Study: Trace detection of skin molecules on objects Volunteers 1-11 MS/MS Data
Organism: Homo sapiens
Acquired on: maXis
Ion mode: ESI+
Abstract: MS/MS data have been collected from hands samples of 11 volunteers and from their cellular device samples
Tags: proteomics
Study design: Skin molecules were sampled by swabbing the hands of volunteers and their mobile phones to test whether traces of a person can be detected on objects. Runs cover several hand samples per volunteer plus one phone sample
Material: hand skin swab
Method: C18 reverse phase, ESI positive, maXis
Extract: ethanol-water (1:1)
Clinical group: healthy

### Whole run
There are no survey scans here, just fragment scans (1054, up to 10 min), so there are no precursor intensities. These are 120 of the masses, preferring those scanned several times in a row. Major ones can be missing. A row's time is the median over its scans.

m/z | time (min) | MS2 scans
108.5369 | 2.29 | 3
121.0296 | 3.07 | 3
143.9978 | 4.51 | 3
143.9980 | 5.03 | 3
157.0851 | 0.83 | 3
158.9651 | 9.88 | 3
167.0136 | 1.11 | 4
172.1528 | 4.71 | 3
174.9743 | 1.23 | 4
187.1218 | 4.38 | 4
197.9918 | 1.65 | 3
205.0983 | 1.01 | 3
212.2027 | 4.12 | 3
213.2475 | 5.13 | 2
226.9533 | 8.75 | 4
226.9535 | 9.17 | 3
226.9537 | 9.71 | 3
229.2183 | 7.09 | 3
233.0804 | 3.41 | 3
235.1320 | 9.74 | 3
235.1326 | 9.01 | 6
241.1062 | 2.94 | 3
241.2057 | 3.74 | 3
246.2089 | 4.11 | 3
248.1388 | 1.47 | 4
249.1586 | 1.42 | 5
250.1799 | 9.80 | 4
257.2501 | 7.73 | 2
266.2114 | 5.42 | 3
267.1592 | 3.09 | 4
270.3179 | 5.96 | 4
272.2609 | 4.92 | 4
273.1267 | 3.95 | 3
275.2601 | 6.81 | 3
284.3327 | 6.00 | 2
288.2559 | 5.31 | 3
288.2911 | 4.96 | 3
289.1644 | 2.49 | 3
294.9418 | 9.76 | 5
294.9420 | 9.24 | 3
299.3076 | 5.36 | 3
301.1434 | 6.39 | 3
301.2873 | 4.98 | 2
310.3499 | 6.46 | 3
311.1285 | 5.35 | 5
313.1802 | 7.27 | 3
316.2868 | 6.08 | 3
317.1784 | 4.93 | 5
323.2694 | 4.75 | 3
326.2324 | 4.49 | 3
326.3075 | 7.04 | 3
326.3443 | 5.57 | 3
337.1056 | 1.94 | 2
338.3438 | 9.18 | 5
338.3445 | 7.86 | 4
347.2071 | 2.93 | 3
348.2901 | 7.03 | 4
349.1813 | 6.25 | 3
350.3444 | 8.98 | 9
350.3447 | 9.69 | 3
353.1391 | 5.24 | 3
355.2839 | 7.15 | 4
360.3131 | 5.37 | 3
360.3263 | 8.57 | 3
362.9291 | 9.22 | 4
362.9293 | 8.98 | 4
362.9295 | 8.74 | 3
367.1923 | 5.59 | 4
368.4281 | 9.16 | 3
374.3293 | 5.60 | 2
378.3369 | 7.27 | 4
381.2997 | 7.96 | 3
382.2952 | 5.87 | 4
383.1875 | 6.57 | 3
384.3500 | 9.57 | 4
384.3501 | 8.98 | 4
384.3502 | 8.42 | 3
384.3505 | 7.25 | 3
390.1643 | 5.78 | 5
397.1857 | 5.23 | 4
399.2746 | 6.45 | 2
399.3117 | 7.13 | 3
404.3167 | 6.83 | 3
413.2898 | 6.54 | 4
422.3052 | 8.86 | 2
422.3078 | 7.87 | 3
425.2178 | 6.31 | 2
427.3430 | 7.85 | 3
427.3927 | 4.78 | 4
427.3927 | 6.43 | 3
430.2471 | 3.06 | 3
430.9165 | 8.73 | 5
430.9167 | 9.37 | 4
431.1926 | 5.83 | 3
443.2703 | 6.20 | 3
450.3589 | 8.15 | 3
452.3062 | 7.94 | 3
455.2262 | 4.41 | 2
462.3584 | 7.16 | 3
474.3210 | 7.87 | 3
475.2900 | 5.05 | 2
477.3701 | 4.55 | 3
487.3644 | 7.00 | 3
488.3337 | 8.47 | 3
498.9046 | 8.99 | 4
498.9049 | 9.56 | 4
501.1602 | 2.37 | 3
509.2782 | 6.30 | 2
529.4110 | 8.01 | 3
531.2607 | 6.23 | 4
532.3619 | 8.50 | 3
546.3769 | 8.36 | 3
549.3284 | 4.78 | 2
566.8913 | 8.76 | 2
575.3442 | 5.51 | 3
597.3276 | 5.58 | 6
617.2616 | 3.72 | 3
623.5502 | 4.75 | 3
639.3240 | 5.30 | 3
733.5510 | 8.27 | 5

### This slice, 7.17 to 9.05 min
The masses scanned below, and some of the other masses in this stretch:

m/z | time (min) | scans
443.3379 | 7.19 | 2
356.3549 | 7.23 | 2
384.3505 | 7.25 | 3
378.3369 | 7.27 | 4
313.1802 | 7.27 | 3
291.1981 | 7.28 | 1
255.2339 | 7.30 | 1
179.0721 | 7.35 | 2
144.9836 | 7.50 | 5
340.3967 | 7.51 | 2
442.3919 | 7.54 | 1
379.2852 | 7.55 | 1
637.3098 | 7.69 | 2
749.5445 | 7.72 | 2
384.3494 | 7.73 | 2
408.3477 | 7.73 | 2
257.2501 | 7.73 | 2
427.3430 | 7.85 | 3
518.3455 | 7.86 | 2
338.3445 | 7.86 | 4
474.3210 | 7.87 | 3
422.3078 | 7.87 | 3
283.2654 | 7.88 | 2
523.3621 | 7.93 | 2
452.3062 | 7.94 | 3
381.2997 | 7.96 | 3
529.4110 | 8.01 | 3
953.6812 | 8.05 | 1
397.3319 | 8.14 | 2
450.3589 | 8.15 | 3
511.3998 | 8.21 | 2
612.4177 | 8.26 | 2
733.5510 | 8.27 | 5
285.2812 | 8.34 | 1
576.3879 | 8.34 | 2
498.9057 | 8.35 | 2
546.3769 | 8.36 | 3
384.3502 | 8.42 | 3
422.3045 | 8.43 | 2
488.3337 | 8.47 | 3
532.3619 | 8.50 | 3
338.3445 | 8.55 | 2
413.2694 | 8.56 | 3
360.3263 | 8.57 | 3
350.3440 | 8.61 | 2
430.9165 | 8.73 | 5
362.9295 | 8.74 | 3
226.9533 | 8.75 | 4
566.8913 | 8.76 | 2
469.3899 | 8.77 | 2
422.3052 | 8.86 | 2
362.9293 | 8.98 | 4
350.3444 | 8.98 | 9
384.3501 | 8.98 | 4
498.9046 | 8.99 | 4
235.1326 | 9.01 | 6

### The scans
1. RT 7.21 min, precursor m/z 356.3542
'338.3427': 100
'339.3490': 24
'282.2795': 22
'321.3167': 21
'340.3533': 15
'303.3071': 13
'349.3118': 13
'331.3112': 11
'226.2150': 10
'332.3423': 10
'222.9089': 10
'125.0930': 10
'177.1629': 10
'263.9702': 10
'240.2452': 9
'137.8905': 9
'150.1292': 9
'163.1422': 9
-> The ion is C22H46NO2+. Estimated probability 0.98.
Assigned peaks: 177.1629 = C13H21+; 226.2150 = C14H28NO+; 282.2795 = C18H36NO+; 321.3167 = C22H41O+; 338.3427 = C22H44NO+

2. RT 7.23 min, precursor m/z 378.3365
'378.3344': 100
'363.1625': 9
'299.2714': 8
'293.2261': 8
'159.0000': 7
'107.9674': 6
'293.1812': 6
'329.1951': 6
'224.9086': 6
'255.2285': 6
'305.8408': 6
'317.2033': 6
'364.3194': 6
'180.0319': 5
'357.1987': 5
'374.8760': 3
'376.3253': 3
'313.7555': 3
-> Ion formula probably C22H45NNaO2+. This ion alone may not settle the call.

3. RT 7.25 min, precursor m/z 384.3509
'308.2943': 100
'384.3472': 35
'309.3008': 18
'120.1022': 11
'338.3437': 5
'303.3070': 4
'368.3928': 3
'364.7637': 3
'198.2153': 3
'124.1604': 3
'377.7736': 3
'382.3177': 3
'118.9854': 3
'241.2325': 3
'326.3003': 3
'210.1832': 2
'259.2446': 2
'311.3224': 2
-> C23H46NO3+; most likely C23H45NO3 as [M+H]+. No structure assigned. Estimated probability 0.93. Class: Fatty Acyls.
Ranked candidates for C23H45NO3 [M+H]+: CCCCCCCCC=CCCCCCCCC(=O)NCCOCCOC (in silico) (0.14); not listed (0.86)
Assigned peaks: 120.1022 = C5H14NO2+; 308.2943 = C20H38NO+; 338.3437 = C22H44NO+; 384.3472 = C23H46NO3+ (precursor)

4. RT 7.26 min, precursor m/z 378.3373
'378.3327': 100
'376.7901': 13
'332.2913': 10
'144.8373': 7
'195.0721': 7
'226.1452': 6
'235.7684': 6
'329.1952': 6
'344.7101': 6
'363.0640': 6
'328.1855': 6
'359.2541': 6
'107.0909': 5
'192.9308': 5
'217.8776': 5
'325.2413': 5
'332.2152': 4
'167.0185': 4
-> The ion is C22H45NNaO2+. This ion alone may not settle the call.

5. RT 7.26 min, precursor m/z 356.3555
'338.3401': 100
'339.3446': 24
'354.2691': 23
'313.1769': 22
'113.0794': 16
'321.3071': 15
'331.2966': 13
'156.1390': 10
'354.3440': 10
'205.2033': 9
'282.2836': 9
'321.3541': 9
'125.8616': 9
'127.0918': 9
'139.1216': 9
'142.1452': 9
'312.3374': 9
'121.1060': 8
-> The ion is C22H46NO2+.

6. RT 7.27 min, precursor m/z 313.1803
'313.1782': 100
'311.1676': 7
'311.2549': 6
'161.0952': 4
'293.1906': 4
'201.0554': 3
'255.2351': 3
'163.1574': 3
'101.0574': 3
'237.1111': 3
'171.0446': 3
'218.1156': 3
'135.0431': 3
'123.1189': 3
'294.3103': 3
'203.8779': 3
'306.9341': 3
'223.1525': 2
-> The ion is C18H26NaO3+. This ion alone may not settle the call.

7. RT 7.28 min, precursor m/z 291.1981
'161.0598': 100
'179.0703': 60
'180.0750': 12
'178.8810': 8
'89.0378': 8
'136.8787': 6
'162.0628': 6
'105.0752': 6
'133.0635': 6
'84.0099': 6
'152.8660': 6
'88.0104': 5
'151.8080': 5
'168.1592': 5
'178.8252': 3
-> [M+H]+ of C18H26O3; best candidate, uncertain: Octinoxate, CCCCC(CC)COC(=O)C=Cc1ccc(OC)cc1. Estimated probability 0.69. Class: Cinnamic acids and derivatives. A better scan would help confirm this.
Ranked candidates for C18H26O3 [M+H]+: Octinoxate, CCCCC(CC)COC(=O)C=Cc1ccc(OC)cc1 (0.69); octyl 3-(4-methoxyphenyl)prop-2-enoate, CCCCCCCCOC(=O)C=Cc1ccc(OC)cc1 (0.14); not listed (0.17)
Assigned peaks: 89.0378 = C7H5+; 161.0598 = C10H9O2+; 179.0703 = C10H11O3+

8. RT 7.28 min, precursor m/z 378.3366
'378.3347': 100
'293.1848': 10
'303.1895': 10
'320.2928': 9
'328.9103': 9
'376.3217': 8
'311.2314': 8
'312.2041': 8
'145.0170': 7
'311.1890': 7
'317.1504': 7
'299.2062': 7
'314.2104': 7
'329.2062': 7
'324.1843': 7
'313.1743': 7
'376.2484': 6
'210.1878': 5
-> The ion is C22H45NNaO2+. This ion alone may not settle the call.

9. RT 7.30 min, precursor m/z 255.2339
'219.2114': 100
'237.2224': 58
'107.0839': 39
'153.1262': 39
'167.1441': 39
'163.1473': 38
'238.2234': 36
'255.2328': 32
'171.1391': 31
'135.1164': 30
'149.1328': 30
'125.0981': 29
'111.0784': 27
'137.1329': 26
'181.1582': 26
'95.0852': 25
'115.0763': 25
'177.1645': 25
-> The ion is C16H31O2+. Estimated probability 1.00.
Assigned peaks: 95.0852 = C7H11+; 115.0763 = C6H11O2+; 135.1164 = C10H15+; 137.1329 = C10H17+; 153.1262 = C10H17O+; 167.1441 = C11H19O+; 171.1391 = C10H19O2+; 177.1645 = C13H21+; 181.1582 = C12H21O+; 219.2114 = C16H27+; 237.2224 = C16H29O+; 255.2328 = C16H31O2+ (precursor)

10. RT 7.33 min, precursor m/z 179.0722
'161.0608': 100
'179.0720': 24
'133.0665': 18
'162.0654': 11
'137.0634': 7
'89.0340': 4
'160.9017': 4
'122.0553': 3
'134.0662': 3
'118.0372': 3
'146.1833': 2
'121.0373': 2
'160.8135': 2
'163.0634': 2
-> C10H11O3+; most likely C10H10O3 as [M+H]+. No structure assigned. A better scan would help confirm this. Estimated probability 0.87.
Ranked candidates for C10H10O3 [M+H]+: 2-Methoxycinnamic acid, COc1ccccc1C=CC(=O)O (0.10); 4-Methoxycinnamic acid, COc1ccc(C=CC(=O)O)cc1 (0.03); not listed (0.87)
Assigned peaks: 161.0608 = C10H9O2+; 179.0720 = C10H11O3+ (precursor)

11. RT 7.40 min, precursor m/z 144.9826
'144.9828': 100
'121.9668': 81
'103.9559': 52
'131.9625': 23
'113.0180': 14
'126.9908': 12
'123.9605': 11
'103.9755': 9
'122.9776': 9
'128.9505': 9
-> Likely inorganic or metal-containing ion. Estimated probability 0.80.

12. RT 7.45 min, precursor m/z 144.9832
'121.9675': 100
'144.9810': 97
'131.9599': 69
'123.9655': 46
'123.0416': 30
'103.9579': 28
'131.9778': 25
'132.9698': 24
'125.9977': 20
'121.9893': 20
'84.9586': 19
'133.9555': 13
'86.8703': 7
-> Likely inorganic or metal-containing ion. Estimated probability 0.80.

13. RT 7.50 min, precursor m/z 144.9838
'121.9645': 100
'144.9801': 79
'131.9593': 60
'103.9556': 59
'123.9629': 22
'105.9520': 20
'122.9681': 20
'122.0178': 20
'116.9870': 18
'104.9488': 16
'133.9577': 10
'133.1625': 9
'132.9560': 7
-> Likely inorganic or metal-containing ion. Estimated probability 0.80.

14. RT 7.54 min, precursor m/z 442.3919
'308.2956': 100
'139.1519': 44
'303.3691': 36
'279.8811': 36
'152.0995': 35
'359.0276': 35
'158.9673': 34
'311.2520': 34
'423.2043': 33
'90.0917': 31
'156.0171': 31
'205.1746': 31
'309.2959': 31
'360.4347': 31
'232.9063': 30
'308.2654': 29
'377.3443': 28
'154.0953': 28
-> Ion formula probably C26H52NO4+. Much of the strong signal is not assigned to this ion.

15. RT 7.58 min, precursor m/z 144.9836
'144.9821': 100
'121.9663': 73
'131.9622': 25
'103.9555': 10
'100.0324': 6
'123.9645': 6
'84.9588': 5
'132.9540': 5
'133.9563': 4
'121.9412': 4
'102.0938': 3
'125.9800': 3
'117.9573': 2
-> Ion formula probably C5H2N2NaS+. This spectrum alone may not be enough to confirm it.

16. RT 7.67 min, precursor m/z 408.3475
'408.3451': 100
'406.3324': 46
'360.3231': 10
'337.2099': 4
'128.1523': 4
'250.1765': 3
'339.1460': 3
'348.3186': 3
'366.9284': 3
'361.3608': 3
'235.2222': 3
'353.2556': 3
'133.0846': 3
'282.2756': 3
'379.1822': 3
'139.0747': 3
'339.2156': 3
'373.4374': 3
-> Ion formula probably C23H47NNaO3+. This ion alone may not settle the call.

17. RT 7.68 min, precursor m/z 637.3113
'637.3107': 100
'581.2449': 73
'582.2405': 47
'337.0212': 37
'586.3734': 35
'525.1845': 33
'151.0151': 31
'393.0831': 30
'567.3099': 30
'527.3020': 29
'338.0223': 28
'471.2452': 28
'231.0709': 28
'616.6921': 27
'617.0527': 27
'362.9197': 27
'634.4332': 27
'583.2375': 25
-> Mass differences fit C4H8 to 581.2449.

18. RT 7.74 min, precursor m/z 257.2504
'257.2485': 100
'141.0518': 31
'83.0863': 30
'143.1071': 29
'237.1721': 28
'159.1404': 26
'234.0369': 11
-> Ion formula probably C16H33O2+.

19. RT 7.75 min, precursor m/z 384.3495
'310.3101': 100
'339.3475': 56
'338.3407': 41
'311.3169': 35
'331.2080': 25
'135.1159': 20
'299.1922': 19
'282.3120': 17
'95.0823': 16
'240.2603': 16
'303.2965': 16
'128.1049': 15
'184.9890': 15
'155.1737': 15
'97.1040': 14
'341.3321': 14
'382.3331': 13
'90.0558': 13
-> The ion is C23H46NO3+.

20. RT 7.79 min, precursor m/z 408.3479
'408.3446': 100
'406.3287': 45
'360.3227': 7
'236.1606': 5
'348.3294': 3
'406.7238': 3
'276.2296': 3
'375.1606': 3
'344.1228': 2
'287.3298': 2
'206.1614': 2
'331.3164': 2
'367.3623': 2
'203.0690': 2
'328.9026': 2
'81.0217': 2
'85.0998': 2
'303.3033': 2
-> Ion formula probably C23H47NNaO3+. This ion alone may not settle the call.

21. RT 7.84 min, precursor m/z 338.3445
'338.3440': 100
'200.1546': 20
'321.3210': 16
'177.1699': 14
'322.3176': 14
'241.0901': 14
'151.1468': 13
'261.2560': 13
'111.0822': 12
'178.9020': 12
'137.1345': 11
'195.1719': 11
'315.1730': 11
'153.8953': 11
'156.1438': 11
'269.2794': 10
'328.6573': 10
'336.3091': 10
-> Ion formula probably C22H44NO+. Much of the strong signal is not assigned to this ion.

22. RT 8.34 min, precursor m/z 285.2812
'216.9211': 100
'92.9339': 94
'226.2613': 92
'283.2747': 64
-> Ion formula probably C18H37O2+.

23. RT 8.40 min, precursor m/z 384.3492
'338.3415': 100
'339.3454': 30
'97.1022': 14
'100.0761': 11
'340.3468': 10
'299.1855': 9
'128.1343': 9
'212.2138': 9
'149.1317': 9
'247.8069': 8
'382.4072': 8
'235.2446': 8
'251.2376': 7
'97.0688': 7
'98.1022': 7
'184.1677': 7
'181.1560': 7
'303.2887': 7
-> The ion is C23H46NO3+. Estimated probability 0.93.
Ranked candidates for C23H45NO3 [M+H]+: 5-(octadecylamino)-5-oxopentanoic acid, CCCCCCCCCCCCCCCCCCNC(=O)CCCC(=O)O (0.13); not listed (0.87)
Assigned peaks: 97.1022 = C7H13+; 100.0761 = C5H10NO+; 149.1317 = C11H17+; 251.2376 = C17H31O+; 303.2887 = C18H39O3+; 338.3415 = C22H44NO+

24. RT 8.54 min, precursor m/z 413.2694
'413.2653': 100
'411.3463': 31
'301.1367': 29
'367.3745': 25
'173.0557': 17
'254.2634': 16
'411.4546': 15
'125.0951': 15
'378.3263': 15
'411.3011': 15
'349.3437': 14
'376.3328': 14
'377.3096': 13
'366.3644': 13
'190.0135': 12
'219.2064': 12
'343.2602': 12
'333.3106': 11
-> Ion formula probably C24H38NaO4+. Much of the strong signal is not assigned to this ion.

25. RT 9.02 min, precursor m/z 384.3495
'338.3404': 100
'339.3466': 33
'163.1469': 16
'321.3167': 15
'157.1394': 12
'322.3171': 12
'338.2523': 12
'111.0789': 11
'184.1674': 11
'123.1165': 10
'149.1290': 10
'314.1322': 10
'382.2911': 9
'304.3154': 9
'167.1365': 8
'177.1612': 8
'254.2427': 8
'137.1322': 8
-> The ion is C23H46NO3+. Estimated probability 0.98.
Assigned peaks: 123.1165 = C9H15+; 137.1322 = C10H17+; 163.1469 = C12H19+; 321.3167 = C22H41O+; 338.3404 = C22H44NO+

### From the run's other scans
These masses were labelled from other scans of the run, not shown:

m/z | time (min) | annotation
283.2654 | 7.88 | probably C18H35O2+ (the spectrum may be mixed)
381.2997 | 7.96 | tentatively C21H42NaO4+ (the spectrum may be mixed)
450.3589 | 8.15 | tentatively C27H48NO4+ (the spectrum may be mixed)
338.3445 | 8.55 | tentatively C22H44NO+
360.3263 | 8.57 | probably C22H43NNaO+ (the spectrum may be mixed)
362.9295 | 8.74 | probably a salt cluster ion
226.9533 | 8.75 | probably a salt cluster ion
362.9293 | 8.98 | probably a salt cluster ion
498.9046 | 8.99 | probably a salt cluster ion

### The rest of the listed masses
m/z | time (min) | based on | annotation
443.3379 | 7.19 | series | likely an ethoxylated polymer, one of a series with steps of C2H4O
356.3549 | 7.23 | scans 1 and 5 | C22H46NO2+
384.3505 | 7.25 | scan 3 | probably C23H45NO3 [M+H]+
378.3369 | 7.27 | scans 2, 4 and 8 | tentatively C22H45NNaO2+
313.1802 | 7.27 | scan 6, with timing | probably [M+Na]+ of the molecule that gives 291.1981 (tentatively Octinoxate), usually a lab contaminant
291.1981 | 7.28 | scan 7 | tentatively Octinoxate, C18H26O3 [M+H]+, usually a lab contaminant
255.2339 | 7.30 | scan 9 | C16H31O2+
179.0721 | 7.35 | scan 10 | probably C10H10O3 [M+H]+
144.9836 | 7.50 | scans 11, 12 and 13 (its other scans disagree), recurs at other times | probably an inorganic or metal-containing ion (perhaps background, or a peak's tail)
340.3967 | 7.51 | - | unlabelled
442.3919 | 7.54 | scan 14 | tentatively C26H52NO4+ (the spectrum may be mixed)
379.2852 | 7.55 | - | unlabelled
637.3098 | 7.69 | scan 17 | unlabelled
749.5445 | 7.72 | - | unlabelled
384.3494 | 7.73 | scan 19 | probably C23H46NO3+
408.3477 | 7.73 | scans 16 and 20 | tentatively C23H47NNaO3+
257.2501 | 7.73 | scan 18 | tentatively C16H33O2+
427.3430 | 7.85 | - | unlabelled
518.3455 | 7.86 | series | likely an ethoxylated polymer, one of a series with steps of C2H4O
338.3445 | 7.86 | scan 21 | tentatively C22H44NO+ (the spectrum may be mixed)
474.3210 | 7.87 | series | likely an ethoxylated polymer, one of a series with steps of C2H4O
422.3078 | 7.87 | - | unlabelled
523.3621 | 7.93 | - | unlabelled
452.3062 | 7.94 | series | likely an ethoxylated polymer, one of a series with steps of C2H4O
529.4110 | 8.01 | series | likely an ethoxylated polymer, one of a series with steps of C2H4O
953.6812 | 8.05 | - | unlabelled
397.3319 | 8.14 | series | likely an ethoxylated polymer, one of a series with steps of C2H4O
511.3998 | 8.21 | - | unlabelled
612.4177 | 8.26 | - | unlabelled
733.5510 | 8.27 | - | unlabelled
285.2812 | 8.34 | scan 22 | tentatively C18H37O2+
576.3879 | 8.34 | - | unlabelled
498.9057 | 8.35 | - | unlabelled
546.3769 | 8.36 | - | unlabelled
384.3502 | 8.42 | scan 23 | C23H46NO3+
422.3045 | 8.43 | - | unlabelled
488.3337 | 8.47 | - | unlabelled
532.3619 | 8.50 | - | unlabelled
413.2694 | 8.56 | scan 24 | tentatively C24H38NaO4+ (the spectrum may be mixed)
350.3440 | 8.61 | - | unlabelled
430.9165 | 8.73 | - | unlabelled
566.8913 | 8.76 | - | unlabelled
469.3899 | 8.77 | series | likely an ethoxylated polymer, one of a series with steps of C2H4O
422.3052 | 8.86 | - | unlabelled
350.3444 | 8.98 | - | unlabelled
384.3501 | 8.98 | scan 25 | C23H46NO3+
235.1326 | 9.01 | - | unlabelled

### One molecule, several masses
- At 7.28 min, 2 masses probably come from one molecule, tentatively Octinoxate (C18H26O3), usually a lab contaminant: 291.1981 [M+H]+ and 313.1802 [M+Na]+.